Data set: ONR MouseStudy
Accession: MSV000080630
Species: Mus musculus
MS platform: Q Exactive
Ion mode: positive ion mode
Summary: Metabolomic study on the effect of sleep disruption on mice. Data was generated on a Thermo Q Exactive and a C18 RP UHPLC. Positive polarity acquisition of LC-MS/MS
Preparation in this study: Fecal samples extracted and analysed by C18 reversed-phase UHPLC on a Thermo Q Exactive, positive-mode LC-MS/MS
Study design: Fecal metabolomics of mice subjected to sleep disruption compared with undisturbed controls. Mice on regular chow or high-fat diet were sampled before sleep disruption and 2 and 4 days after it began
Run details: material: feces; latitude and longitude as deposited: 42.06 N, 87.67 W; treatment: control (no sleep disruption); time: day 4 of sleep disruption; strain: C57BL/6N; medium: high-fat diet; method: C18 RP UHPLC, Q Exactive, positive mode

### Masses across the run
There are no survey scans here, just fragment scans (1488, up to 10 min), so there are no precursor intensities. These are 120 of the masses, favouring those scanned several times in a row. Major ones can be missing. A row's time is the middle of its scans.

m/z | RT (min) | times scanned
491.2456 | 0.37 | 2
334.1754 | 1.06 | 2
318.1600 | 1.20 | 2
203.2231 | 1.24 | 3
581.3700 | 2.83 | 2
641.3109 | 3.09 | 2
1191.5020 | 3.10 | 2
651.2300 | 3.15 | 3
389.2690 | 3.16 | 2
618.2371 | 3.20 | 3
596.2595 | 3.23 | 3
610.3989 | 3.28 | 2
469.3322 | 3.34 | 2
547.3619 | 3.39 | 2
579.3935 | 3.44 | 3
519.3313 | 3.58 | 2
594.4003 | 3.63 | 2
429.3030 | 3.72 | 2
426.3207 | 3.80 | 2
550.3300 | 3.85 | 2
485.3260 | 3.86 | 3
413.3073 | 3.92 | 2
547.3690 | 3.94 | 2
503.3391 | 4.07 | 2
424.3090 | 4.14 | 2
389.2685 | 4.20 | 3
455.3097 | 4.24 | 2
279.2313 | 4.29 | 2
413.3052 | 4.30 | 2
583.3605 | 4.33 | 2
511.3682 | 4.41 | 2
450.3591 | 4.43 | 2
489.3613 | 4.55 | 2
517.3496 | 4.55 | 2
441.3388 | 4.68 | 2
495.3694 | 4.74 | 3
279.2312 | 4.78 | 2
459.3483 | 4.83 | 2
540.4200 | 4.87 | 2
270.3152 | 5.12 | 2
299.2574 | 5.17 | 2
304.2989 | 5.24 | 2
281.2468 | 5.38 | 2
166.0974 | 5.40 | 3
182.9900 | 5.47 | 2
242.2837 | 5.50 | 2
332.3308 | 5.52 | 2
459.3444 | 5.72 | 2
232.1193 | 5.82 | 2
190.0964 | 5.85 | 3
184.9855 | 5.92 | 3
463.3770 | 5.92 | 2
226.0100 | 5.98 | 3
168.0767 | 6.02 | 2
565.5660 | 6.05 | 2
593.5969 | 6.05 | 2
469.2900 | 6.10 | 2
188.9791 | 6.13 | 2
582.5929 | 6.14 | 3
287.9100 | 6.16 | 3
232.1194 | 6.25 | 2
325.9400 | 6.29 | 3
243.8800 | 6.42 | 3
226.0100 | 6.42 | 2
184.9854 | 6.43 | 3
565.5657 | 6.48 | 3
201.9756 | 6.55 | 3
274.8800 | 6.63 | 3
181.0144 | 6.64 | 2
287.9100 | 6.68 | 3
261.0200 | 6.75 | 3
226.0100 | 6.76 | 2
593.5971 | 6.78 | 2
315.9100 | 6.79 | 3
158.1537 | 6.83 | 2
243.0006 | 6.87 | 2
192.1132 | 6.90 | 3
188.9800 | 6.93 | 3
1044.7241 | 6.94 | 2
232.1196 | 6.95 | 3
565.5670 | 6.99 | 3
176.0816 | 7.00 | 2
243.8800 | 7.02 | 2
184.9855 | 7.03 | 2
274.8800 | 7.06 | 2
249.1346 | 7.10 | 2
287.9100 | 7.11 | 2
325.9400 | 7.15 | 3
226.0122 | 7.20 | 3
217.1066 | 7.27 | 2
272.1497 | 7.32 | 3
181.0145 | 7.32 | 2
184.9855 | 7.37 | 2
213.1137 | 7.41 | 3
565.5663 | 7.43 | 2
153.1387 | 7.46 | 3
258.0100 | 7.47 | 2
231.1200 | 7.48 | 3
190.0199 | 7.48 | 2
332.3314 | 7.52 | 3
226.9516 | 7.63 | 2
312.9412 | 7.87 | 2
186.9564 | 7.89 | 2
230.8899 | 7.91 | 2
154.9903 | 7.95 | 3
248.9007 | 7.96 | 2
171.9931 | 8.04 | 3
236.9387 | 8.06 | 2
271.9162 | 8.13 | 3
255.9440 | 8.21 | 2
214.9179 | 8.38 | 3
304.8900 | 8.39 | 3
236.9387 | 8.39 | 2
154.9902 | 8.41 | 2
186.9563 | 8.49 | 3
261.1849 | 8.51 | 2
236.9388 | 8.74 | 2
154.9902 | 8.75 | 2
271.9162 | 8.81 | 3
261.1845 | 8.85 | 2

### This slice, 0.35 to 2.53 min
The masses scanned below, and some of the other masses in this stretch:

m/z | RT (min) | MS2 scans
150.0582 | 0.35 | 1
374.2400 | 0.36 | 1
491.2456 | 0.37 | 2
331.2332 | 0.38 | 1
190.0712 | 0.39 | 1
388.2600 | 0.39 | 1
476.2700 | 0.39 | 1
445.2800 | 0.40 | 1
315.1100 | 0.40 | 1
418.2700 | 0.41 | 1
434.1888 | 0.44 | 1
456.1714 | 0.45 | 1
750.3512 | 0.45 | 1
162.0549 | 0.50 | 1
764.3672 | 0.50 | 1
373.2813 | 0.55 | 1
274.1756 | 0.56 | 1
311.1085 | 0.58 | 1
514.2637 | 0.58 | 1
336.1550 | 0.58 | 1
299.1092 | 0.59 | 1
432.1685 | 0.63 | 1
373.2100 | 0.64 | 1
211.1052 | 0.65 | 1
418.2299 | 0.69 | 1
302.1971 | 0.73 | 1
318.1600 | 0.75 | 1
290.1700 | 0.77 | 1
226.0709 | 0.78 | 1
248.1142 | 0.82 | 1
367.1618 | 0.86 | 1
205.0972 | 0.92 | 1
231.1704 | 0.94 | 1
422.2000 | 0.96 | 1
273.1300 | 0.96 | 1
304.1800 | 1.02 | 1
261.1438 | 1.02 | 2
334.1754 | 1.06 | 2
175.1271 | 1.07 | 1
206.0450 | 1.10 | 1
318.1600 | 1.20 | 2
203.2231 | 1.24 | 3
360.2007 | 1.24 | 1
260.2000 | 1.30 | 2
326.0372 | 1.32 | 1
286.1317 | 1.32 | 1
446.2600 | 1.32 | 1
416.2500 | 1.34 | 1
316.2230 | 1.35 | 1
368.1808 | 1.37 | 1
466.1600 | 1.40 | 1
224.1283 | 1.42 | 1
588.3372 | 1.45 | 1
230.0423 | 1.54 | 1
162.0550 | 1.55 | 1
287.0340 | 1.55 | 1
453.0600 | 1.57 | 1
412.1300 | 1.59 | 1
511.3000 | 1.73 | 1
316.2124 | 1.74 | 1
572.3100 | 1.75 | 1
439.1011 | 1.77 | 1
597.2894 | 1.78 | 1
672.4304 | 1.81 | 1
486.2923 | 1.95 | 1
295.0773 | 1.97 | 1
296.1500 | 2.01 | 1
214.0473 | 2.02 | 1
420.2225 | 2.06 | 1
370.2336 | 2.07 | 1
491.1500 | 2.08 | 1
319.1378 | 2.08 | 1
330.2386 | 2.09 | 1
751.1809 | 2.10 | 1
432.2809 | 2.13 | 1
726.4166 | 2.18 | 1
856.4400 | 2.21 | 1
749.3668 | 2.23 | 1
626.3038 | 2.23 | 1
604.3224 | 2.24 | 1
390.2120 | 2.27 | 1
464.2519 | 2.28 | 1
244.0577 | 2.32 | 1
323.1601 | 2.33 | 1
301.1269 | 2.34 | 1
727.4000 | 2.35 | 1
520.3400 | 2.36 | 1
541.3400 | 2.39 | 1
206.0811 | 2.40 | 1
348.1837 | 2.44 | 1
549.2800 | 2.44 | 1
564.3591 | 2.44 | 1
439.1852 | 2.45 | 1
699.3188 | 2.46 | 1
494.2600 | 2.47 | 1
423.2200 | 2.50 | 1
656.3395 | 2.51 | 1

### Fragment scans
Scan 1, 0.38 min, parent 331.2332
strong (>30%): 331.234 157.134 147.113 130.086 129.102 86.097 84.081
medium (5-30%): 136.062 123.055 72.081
[M+H]+ of C15H30N4O4; a weak lead is alanylisoleucyllysine, CCC(C)C(NC(=O)C(C)N)C(=O)NC(CCCCN)C(=O)O or something close to it. Confidence 0.51.
Candidates for C15H30N4O4 [M+H]+, with the chance of each: alanylisoleucyllysine, CCC(C)C(NC(=O)C(C)N)C(=O)NC(CCCCN)C(=O)O (8%) | alanylleucyllysine, CC(C)CC(NC(=O)C(C)N)C(=O)NC(CCCCN)C(=O)O (6%) | something else (86%)
Peak assignments: 72.081: C4H10N+ | 84.081: C5H10N+ | 86.097: C5H12N+ | 123.055: C6H7N2O+ | 129.102: C6H13N2O+ | 130.086: C6H12NO2+ | 147.113: C6H15N2O2+ | 157.134: C8H17N2O+ | 331.234: C15H31N4O4+ precursor

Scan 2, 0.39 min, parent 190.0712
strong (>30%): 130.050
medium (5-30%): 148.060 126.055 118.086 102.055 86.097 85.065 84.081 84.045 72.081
[M+H]+ of C7H11NO5, probably N-acetyl-dl-glutamic acid, CC(=O)NC(CCC(=O)O)C(=O)O. Confidence 0.85. Likely class: Carboxylic acids and derivatives.
Candidates for C7H11NO5 [M+H]+, with the chance of each: N-acetyl-dl-glutamic acid, CC(=O)NC(CCC(=O)O)C(=O)O (85%) | something else (15%)
Peak assignments: 72.081: C4H10N+ | 84.045: C4H6NO+ | 84.081: C5H10N+ | 85.065: C5H9O+ | 102.055: C4H8NO2+ (C3H4O3 lost) | 118.086: C5H12NO2+ (C2O3 lost) | 126.055: C6H8NO2+ (CH2O2 + H2O lost) | 130.050: C5H8NO3+ from *CC(NC(C)=O)C(=O)O | 148.060: C5H10NO4+ (C2H2O lost)

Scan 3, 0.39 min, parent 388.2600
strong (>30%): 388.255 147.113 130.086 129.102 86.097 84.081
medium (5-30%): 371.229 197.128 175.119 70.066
Tentative formulas, best first: C22H34N3O3+ 0.75. The first would be C22H33N3O3 as [M+H]+. If C22H34N3O3+: assigned product ions: 197.128 C10H17N2O2+, 147.113 C6H15N2O2+, 130.086 C6H12NO2+, 129.102 C6H13N2O+, 86.097 C5H12N+, 84.081 C5H10N+, 70.066 C4H8N+.

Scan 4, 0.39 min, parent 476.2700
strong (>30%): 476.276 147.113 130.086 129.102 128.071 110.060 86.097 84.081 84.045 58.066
Low-mass fragments fit 147.113 C6H15N2O2+, 86.097 C5H12N+, 84.081 C5H10N+, 84.045 C4H6NO+, 58.066 C3H8N+. Possible markers: 86.097 (leucine or isoleucine immonium), 84.081 (lysine or pipecolate immonium), 84.045 (glutamate or glutamine fragment).

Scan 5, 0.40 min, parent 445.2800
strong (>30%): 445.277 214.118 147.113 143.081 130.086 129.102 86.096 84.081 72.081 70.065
Tentative formulas, best first: C24H37N4O4+ 0.48. Low-mass fragments fit 147.113 C6H15N2O2+, 143.081 C6H11N2O2+, 86.096 C5H12N+, 84.081 C5H10N+, 72.081 C4H10N+, 70.065 C4H8N+. Possible markers: 84.081 (lysine or pipecolate immonium), 70.065 (proline immonium).

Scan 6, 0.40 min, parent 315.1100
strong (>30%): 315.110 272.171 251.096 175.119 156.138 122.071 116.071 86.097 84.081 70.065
Low-mass fragments fit 116.071 C5H10NO2+, 86.097 C5H12N+, 84.081 C5H10N+, 70.065 C4H8N+. Possible markers: 86.097 (leucine or isoleucine immonium), 84.081 (lysine or pipecolate immonium), 70.065 (proline immonium).

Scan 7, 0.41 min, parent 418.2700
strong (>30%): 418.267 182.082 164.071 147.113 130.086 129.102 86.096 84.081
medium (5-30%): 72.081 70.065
Tentative formulas, best first: C23H36N3O4+ 0.22. Low-mass fragments fit 147.113 C6H15N2O2+, 86.096 C5H12N+, 84.081 C5H10N+, 72.081 C4H10N+, 70.065 C4H8N+. Possible markers: 86.096 (leucine or isoleucine immonium), 84.081 (lysine or pipecolate immonium), 70.065 (proline immonium).

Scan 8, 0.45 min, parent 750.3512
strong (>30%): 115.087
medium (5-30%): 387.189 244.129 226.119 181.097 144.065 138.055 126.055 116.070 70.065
Low-mass fragments fit 144.065 C6H10NO3+, 116.070 C5H10NO2+, 115.087 C5H11N2O+, 70.065 C4H8N+.

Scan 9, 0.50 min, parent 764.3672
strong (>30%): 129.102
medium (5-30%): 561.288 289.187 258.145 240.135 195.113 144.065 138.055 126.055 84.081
Neutral losses: C8H13NO5 to 561.288. Low-mass fragments fit 144.065 C6H10NO3+, 84.081 C5H10N+. Possible markers: 84.081 (lysine or pipecolate immonium).

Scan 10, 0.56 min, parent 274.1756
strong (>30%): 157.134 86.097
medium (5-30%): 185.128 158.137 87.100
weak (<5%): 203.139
Ion C12H24N3O4+, likely [M+H]+ of C12H23N3O4; structure open. Confidence 0.98. Likely class: Polypeptides.
Candidates for C12H23N3O4 [M+H]+, with the chance of each: Ile-Ala-Ala, CCC(C)C(N)C(=O)NC(C)C(=O)NC(C)C(=O)O (13%) | Leu-Ala-Ala, CC(C)CC(N)C(=O)NC(C)C(=O)NC(C)C(=O)O (7%) | Ala-Ile-Ala, CCC(C)C(NC(=O)C(C)N)C(=O)NC(C)C(=O)O (5%) | Ala-Leu-Ala, CC(C)CC(NC(=O)C(C)N)C(=O)NC(C)C(=O)O (3%) | something else (72%)
Peak assignments: 86.097: C5H12N+ | 157.134: C8H17N2O+ | 185.128: C9H17N2O2+ (C3H7NO2 lost)

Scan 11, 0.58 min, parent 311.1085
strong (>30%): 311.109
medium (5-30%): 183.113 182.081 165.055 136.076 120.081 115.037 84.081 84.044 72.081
Low-mass fragments fit 84.081 C5H10N+, 84.044 C4H6NO+, 72.081 C4H10N+. Possible markers: 84.081 (lysine or pipecolate immonium), 84.044 (glutamate or glutamine fragment).

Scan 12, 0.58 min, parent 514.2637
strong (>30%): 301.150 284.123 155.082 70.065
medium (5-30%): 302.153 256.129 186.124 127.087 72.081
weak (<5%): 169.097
Low-mass fragments fit 72.081 C4H10N+, 70.065 C4H8N+. Possible markers: 70.065 (proline immonium).

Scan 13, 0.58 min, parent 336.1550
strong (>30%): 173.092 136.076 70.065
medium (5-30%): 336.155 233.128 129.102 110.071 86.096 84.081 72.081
[M+H]+ of C16H21N3O5; probably Tyr-Pro-Gly, NC(Cc1ccc(O)cc1)C(=O)N1CCCC1C(=O)NCC(=O)O or a near isomer. Confidence 0.70. Likely class: Carboxylic acids and derivatives.
Peak assignments: 70.065: C4H8N+ | 72.081: C4H10N+ | 84.081: C5H10N+ | 86.096: C5H12N+ | 110.071: C5H8N3+ | 129.102: C6H13N2O+ | 136.076: C8H10NO+ | 173.092: C7H13N2O3+ | 233.128: C13H17N2O2+ | 336.155: C16H22N3O5+ precursor

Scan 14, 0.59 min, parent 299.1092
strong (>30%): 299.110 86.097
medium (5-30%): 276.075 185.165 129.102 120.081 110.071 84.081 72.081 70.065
Low-mass fragments fit 86.097 C5H12N+, 84.081 C5H10N+, 72.081 C4H10N+, 70.065 C4H8N+. Possible markers: 86.097 (leucine or isoleucine immonium), 84.081 (lysine or pipecolate immonium), 70.065 (proline immonium).

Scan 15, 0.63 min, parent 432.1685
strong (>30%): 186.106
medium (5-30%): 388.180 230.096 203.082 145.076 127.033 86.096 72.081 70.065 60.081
Low-mass fragments fit 145.076 C9H9N2+, 86.096 C5H12N+, 72.081 C4H10N+, 70.065 C4H8N+, 60.081 C3H10N+. Possible markers: 86.096 (leucine or isoleucine immonium).

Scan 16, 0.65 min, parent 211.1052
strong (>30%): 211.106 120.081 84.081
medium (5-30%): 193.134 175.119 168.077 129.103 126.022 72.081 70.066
Best ion formula, uncertain: C8H16N2NaO3+. Confidence 0.52.
Candidates for C8H16N2O3 [M+Na]+, with the chance of each: N-alpha-acetyllysine, CC(=O)NC(CCCCN)C(=O)O (21%) | something else (79%)
Peak assignments: 70.066: C4H8N+ | 72.081: C4H10N+ | 84.081: C5H10N+ | 120.081: C8H10N+ | 129.103: C6H13N2O+ (C2H3NaO2 lost) | 211.106: C8H16N2NaO3+ precursor

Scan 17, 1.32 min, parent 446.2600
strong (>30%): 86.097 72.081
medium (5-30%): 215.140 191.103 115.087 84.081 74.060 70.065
Best ion formula, uncertain: C19H36N5O7+. Confidence 0.63.
Peak assignments: 70.065: C4H8N+ | 72.081: C4H10N+ | 74.060: C3H8NO+ | 84.081: C5H10N+ | 86.097: C5H12N+ | 115.087: C5H11N2O+ | 191.103: C7H15N2O4+ | 215.140: C10H19N2O3+

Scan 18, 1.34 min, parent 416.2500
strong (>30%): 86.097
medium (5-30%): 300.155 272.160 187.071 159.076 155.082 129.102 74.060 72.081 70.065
Best ion formula, uncertain: C18H34N5O6+. Confidence 0.66.
Peak assignments: 70.065: C4H8N+ | 72.081: C4H10N+ | 74.060: C3H8NO+ | 86.097: C5H12N+ | 129.102: C6H13N2O+ | 155.082: C7H11N2O2+ | 159.076: C6H11N2O3+ | 187.071: C7H11N2O4+ | 272.160: C12H22N3O4+ | 300.155: C13H22N3O5+

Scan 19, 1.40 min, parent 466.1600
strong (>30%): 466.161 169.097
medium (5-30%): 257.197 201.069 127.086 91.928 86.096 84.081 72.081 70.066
Tentative formulas, best first: C24H24N3O7+ 0.43. Low-mass fragments fit 86.096 C5H12N+, 84.081 C5H10N+, 72.081 C4H10N+, 70.066 C4H8N+. Possible markers: 86.096 (leucine or isoleucine immonium), 84.081 (lysine or pipecolate immonium), 70.066 (proline immonium).

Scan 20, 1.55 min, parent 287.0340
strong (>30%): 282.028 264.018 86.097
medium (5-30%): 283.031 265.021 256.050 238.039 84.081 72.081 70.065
Low-mass fragments fit 86.097 C5H12N+, 84.081 C5H10N+, 72.081 C4H10N+, 70.065 C4H8N+. Possible markers: 86.097 (leucine or isoleucine immonium).

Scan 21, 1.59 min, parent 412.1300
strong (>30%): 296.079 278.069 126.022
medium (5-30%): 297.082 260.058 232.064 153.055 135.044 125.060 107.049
Tentative formulas, best first: C24H18N3O4+ 0.22.

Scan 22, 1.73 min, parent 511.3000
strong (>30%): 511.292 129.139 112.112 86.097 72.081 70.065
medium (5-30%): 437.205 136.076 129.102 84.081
Tentative formulas, best first: C26H43N2O8+ 0.23. Low-mass fragments fit 129.139 C7H17N2+, 112.112 C7H14N+, 86.097 C5H12N+, 84.081 C5H10N+, 72.081 C4H10N+, 70.065 C4H8N+. Possible markers: 86.097 (leucine or isoleucine immonium), 84.081 (lysine or pipecolate immonium), 70.065 (proline immonium).

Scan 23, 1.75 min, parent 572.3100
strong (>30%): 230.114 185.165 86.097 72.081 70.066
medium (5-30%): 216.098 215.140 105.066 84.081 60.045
Low-mass fragments fit 105.066 C3H9N2O2+, 86.097 C5H12N+, 84.081 C5H10N+, 72.081 C4H10N+, 70.066 C4H8N+, 60.045 C2H6NO+. Possible markers: 86.097 (leucine or isoleucine immonium), 70.066 (proline immonium).

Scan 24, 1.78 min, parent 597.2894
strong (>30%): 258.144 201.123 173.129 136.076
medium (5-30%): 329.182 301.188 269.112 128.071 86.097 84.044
Low-mass fragments fit 86.097 C5H12N+, 84.044 C4H6NO+. Possible markers: 86.097 (leucine or isoleucine immonium), 84.044 (glutamate or glutamine fragment).

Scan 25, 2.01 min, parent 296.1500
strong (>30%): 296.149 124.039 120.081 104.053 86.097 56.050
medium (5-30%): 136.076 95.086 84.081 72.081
Low-mass fragments fit 120.081 C8H10N+, 95.086 C7H11+, 86.097 C5H12N+, 84.081 C5H10N+, 72.081 C4H10N+, 56.050 C3H6N+. Possible markers: 120.081 (phenylalanine immonium), 86.097 (leucine or isoleucine immonium), 84.081 (lysine or pipecolate immonium).

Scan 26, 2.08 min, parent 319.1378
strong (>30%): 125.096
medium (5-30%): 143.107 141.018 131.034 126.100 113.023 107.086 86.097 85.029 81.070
Neutral losses: C6H8O6 to 143.107. Low-mass fragments fit 113.023 C5H5O3+, 107.086 C8H11+, 86.097 C5H12N+, 85.029 C4H5O2+, 81.070 C6H9+. Possible markers: 86.097 (leucine or isoleucine immonium).

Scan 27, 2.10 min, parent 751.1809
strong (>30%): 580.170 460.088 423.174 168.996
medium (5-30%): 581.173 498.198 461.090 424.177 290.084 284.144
Ion C37H39N2O9S3+, likely [M+H]+ of C37H38N2O9S3; structure open. Confidence 0.82.
Candidates for C37H38N2O9S3 [M+H]+, with the chance of each: CCN(Cc1cccc(S(=O)(=O)O)c1)c1ccc(C(c2ccc(N(CC)Cc3cccc(S(=O)(=O)O)c3)cc2)c2ccccc2S(=O)(=O)O)cc1 (45%) | CCN(Cc1ccccc1S(=O)(=O)O)c1ccc(C(c2ccc(N(CC)Cc3ccccc3S(=O)(=O)O)cc2)c2ccccc2S(=O)(=O)O)cc1 (15%) | CCN(Cc1cccc(S(=O)(=O)O)c1)c1ccc(C(c2ccc(N(CC)Cc3cccc(S(=O)(=O)O)c3)cc2)c2ccc(S(=O)(=O)O)cc2)cc1 (8%) | CCN(Cc1ccc(S(=O)(=O)O)cc1)c1ccc(C(c2ccc(N(CC)Cc3ccc(S(=O)(=O)O)cc3)cc2)c2ccccc2S(=O)(=O)O)cc1 (6%) | something else (26%)
Peak assignments: 168.996: C7H5O3S+ | 284.144: C21H18N+ | 290.084: C15H16NO3S+ | 423.174: C24H27N2O3S+

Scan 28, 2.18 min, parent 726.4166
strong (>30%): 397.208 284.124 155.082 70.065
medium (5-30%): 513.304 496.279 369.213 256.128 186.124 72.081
Low-mass fragments fit 72.081 C4H10N+, 70.065 C4H8N+. Possible markers: 70.065 (proline immonium).

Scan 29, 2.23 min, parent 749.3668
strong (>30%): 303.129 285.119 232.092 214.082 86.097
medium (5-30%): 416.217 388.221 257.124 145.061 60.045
Best ion formula, uncertain: C30H53N8O14+. Confidence 0.61.
Peak assignments: 60.045: C2H6NO+ | 86.097: C5H12N+ | 145.061: C5H9N2O3+ | 232.092: C8H14N3O5+

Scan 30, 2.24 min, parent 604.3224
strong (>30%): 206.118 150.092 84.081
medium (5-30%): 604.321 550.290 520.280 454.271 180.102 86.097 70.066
Best ion formula, uncertain: C31H46N3O9+. Confidence 0.59.
Candidates for C31H45N3O9 [M+H]+, with the chance of each: O=C(CCc1ccc(O)cc1)NCCCN(CCCCNCC(=O)C(O)C(O)C(O)CO)C(=O)CCc1ccc(O)cc1 (in silico) (14%) | something else (86%)
Peak assignments: 70.066: C4H8N+ | 84.081: C5H10N+ | 86.097: C5H12N+ | 150.092: C9H12NO+ | 180.102: C10H14NO2+ | 206.118: C12H16NO2+ | 454.271: C26H36N3O4+ | 520.280: C30H38N3O5+ | 550.290: C31H40N3O6+ (3 H2O lost) | 604.321: C31H46N3O9+ precursor

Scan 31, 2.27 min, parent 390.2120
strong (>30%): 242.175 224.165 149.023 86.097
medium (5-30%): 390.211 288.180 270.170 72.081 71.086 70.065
Low-mass fragments fit 86.097 C5H12N+, 72.081 C4H10N+, 71.086 C5H11+, 70.065 C4H8N+. Possible markers: 86.097 (leucine or isoleucine immonium), 70.065 (proline immonium).

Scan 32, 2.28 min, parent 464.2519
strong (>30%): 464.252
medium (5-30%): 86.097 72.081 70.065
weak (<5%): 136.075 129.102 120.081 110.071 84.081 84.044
Low-mass fragments fit 120.081 C8H10N+, 86.097 C5H12N+, 84.081 C5H10N+, 84.044 C4H6NO+, 72.081 C4H10N+, 70.065 C4H8N+. Possible markers: 120.081 (phenylalanine immonium), 86.097 (leucine or isoleucine immonium), 84.081 (lysine or pipecolate immonium).

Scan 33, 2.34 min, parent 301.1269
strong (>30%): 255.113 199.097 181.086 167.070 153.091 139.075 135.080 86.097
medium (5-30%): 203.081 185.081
Neutral losses: C6H10O5 to 139.075. Low-mass fragments fit 86.097 C5H12N+. Possible markers: 86.097 (leucine or isoleucine immonium).

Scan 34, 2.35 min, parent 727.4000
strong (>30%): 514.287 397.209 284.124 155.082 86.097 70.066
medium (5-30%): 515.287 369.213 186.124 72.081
Best ion formula, uncertain: C32H55N8O11+. Confidence 0.64.
Peak assignments: 70.066: C4H8N+ | 72.081: C4H10N+ | 86.097: C5H12N+ | 155.082: C7H11N2O2+ | 186.124: C8H16N3O2+ | 514.287: C23H40N5O8+

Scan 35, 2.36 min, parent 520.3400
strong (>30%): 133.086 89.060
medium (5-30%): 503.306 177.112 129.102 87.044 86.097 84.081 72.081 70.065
Low-mass fragments fit 89.060 C4H9O2+, 87.044 C4H7O2+, 86.097 C5H12N+, 84.081 C5H10N+, 72.081 C4H10N+, 70.065 C4H8N+. Possible markers: 89.060 (polyethylene glycol unit), 86.097 (leucine or isoleucine immonium).

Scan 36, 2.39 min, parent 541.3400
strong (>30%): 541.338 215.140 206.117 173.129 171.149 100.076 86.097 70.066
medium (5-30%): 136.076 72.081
Ion C30H45N4O5+, likely [M+H]+ of C30H44N4O5; structure open. Confidence 0.78. Likely class: Phenols. A better scan would help confirm this.
Candidates for C30H44N4O5 [M+H]+, with the chance of each: CC(=O)NCCCNCCCCN(CCCNC(=O)CCc1ccc(O)cc1)C(=O)CCc1ccc(O)cc1 (in silico) (14%) | something else (86%)
Peak assignments: 70.066: C4H8N+ | 72.081: C4H10N+ | 86.097: C5H12N+ | 100.076: C5H10NO+ | 136.076: C8H10NO+ | 171.149: C9H19N2O+ | 173.129: C8H17N2O2+ | 206.117: C12H16NO2+ | 215.140: C10H19N2O3+ | 541.338: C30H45N4O5+ precursor

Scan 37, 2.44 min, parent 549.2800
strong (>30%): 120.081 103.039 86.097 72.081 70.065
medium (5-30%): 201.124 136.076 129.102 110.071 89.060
Low-mass fragments fit 120.081 C8H10N+, 103.039 C4H7O3+, 89.060 C4H9O2+, 86.097 C5H12N+, 72.081 C4H10N+, 70.065 C4H8N+. Possible markers: 120.081 (phenylalanine immonium), 89.060 (polyethylene glycol unit), 86.097 (leucine or isoleucine immonium).

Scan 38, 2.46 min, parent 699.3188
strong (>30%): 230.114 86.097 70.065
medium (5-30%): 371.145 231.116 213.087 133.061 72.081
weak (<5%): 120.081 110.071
Low-mass fragments fit 86.097 C5H12N+, 72.081 C4H10N+, 70.065 C4H8N+. Possible markers: 86.097 (leucine or isoleucine immonium), 70.065 (proline immonium).

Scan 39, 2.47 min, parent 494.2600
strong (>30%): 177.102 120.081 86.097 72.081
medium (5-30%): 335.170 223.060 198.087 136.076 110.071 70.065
Best ion formula, uncertain: C23H36N5O7+. Confidence 0.69.
Peak assignments: 70.065: C4H8N+ | 72.081: C4H10N+ | 86.097: C5H12N+ | 110.071: C5H8N3+ | 120.081: C8H10N+ | 136.076: C8H10NO+ | 177.102: C10H13N2O+ | 198.087: C8H12N3O3+ | 335.170: C16H23N4O4+

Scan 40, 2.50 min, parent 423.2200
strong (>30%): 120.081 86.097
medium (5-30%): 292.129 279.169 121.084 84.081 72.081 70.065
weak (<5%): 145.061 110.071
Low-mass fragments fit 120.081 C8H10N+, 86.097 C5H12N+, 84.081 C5H10N+, 72.081 C4H10N+, 70.065 C4H8N+. Possible markers: 120.081 (phenylalanine immonium), 86.097 (leucine or isoleucine immonium).

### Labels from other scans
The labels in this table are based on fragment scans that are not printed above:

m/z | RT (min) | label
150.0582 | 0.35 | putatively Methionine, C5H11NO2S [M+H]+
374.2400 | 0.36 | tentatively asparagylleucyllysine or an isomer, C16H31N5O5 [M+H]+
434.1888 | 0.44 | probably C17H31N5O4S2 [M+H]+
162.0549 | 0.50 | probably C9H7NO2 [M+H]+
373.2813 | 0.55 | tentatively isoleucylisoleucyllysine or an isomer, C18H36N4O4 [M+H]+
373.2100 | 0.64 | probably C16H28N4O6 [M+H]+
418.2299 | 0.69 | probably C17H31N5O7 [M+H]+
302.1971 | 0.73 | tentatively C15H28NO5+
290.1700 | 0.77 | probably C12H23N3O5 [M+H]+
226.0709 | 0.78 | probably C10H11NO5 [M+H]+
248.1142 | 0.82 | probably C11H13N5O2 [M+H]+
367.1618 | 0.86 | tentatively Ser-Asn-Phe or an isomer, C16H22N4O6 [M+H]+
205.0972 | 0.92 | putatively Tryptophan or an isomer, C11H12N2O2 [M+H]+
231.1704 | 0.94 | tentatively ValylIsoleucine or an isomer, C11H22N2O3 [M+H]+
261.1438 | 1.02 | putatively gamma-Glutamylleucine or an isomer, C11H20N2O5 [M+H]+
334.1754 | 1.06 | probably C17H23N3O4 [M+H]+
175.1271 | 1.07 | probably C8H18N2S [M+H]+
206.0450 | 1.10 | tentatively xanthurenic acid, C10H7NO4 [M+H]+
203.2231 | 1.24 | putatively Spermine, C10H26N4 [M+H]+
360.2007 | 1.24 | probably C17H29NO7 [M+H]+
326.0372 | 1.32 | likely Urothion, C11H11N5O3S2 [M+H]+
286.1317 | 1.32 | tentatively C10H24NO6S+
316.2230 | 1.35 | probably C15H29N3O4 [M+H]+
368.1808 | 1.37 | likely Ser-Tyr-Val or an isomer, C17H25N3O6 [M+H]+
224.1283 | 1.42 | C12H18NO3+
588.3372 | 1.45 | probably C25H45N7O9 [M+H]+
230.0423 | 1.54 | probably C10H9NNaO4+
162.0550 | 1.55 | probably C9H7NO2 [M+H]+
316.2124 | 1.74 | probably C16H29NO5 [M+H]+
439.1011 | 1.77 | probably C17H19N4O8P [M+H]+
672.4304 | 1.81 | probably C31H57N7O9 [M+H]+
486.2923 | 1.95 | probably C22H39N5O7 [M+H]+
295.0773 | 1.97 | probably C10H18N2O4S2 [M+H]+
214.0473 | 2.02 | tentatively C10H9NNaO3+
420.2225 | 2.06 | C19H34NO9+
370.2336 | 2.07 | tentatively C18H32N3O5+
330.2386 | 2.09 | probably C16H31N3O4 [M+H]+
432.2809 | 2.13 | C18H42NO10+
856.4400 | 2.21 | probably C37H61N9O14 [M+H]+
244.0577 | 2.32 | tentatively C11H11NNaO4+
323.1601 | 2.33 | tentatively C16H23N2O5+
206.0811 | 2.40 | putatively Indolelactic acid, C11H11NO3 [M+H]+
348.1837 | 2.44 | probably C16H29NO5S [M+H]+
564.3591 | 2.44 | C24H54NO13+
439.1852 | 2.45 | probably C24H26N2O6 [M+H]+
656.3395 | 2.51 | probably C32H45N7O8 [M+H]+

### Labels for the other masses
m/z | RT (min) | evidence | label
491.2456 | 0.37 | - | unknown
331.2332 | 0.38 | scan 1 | tentatively alanylisoleucyllysine or an isomer, C15H30N4O4 [M+H]+
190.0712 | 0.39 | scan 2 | likely N-acetyl-dl-glutamic acid, C7H11NO5 [M+H]+
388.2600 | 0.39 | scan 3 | unknown
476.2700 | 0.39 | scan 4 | unknown
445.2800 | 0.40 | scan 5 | unknown
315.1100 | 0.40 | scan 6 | unknown
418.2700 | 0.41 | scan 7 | unknown
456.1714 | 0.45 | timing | probably [M+Na]+ of the molecule that gives 434.1888 (C17H31N5O4S2)
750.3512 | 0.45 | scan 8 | unknown
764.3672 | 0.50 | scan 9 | unknown
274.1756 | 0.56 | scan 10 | probably C12H23N3O4 [M+H]+
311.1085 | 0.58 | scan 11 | unknown
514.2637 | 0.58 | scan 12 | unknown
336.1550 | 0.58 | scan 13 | likely Tyr-Pro-Gly or an isomer, C16H21N3O5 [M+H]+
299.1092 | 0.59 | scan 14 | unknown
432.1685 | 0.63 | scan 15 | unknown
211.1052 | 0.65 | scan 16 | tentatively C8H16N2NaO3+
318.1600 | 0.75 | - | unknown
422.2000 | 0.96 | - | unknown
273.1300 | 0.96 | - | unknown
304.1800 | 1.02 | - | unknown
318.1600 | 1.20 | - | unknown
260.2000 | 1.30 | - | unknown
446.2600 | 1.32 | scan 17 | tentatively C19H36N5O7+
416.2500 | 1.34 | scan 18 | tentatively C18H34N5O6+
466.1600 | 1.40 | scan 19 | unknown
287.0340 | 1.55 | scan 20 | unknown
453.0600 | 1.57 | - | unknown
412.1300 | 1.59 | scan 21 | unknown
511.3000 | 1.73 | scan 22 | unknown
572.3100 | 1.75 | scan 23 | unknown
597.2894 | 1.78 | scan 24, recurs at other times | unknown (perhaps background, or a peak's tail)
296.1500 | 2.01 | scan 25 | unknown
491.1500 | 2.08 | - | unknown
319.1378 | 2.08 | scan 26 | unknown
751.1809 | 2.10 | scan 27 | probably C37H38N2O9S3 [M+H]+
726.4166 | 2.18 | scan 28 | unknown
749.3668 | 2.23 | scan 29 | tentatively C30H53N8O14+
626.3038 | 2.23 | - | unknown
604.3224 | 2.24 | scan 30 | tentatively C31H46N3O9+
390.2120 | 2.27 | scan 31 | unknown
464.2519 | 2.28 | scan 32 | unknown
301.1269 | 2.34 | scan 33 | unknown
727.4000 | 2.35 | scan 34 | tentatively C32H55N8O11+
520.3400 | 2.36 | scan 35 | unknown
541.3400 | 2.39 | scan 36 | probably C30H44N4O5 [M+H]+
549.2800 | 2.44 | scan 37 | unknown
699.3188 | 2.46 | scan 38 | unknown
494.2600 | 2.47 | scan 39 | tentatively C23H36N5O7+
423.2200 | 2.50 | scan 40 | unknown

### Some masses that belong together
- At 0.44 min, 2 masses probably come from one molecule, C17H31N5O4S2: 434.1888 [M+H]+ and 456.1714 [M+Na]+.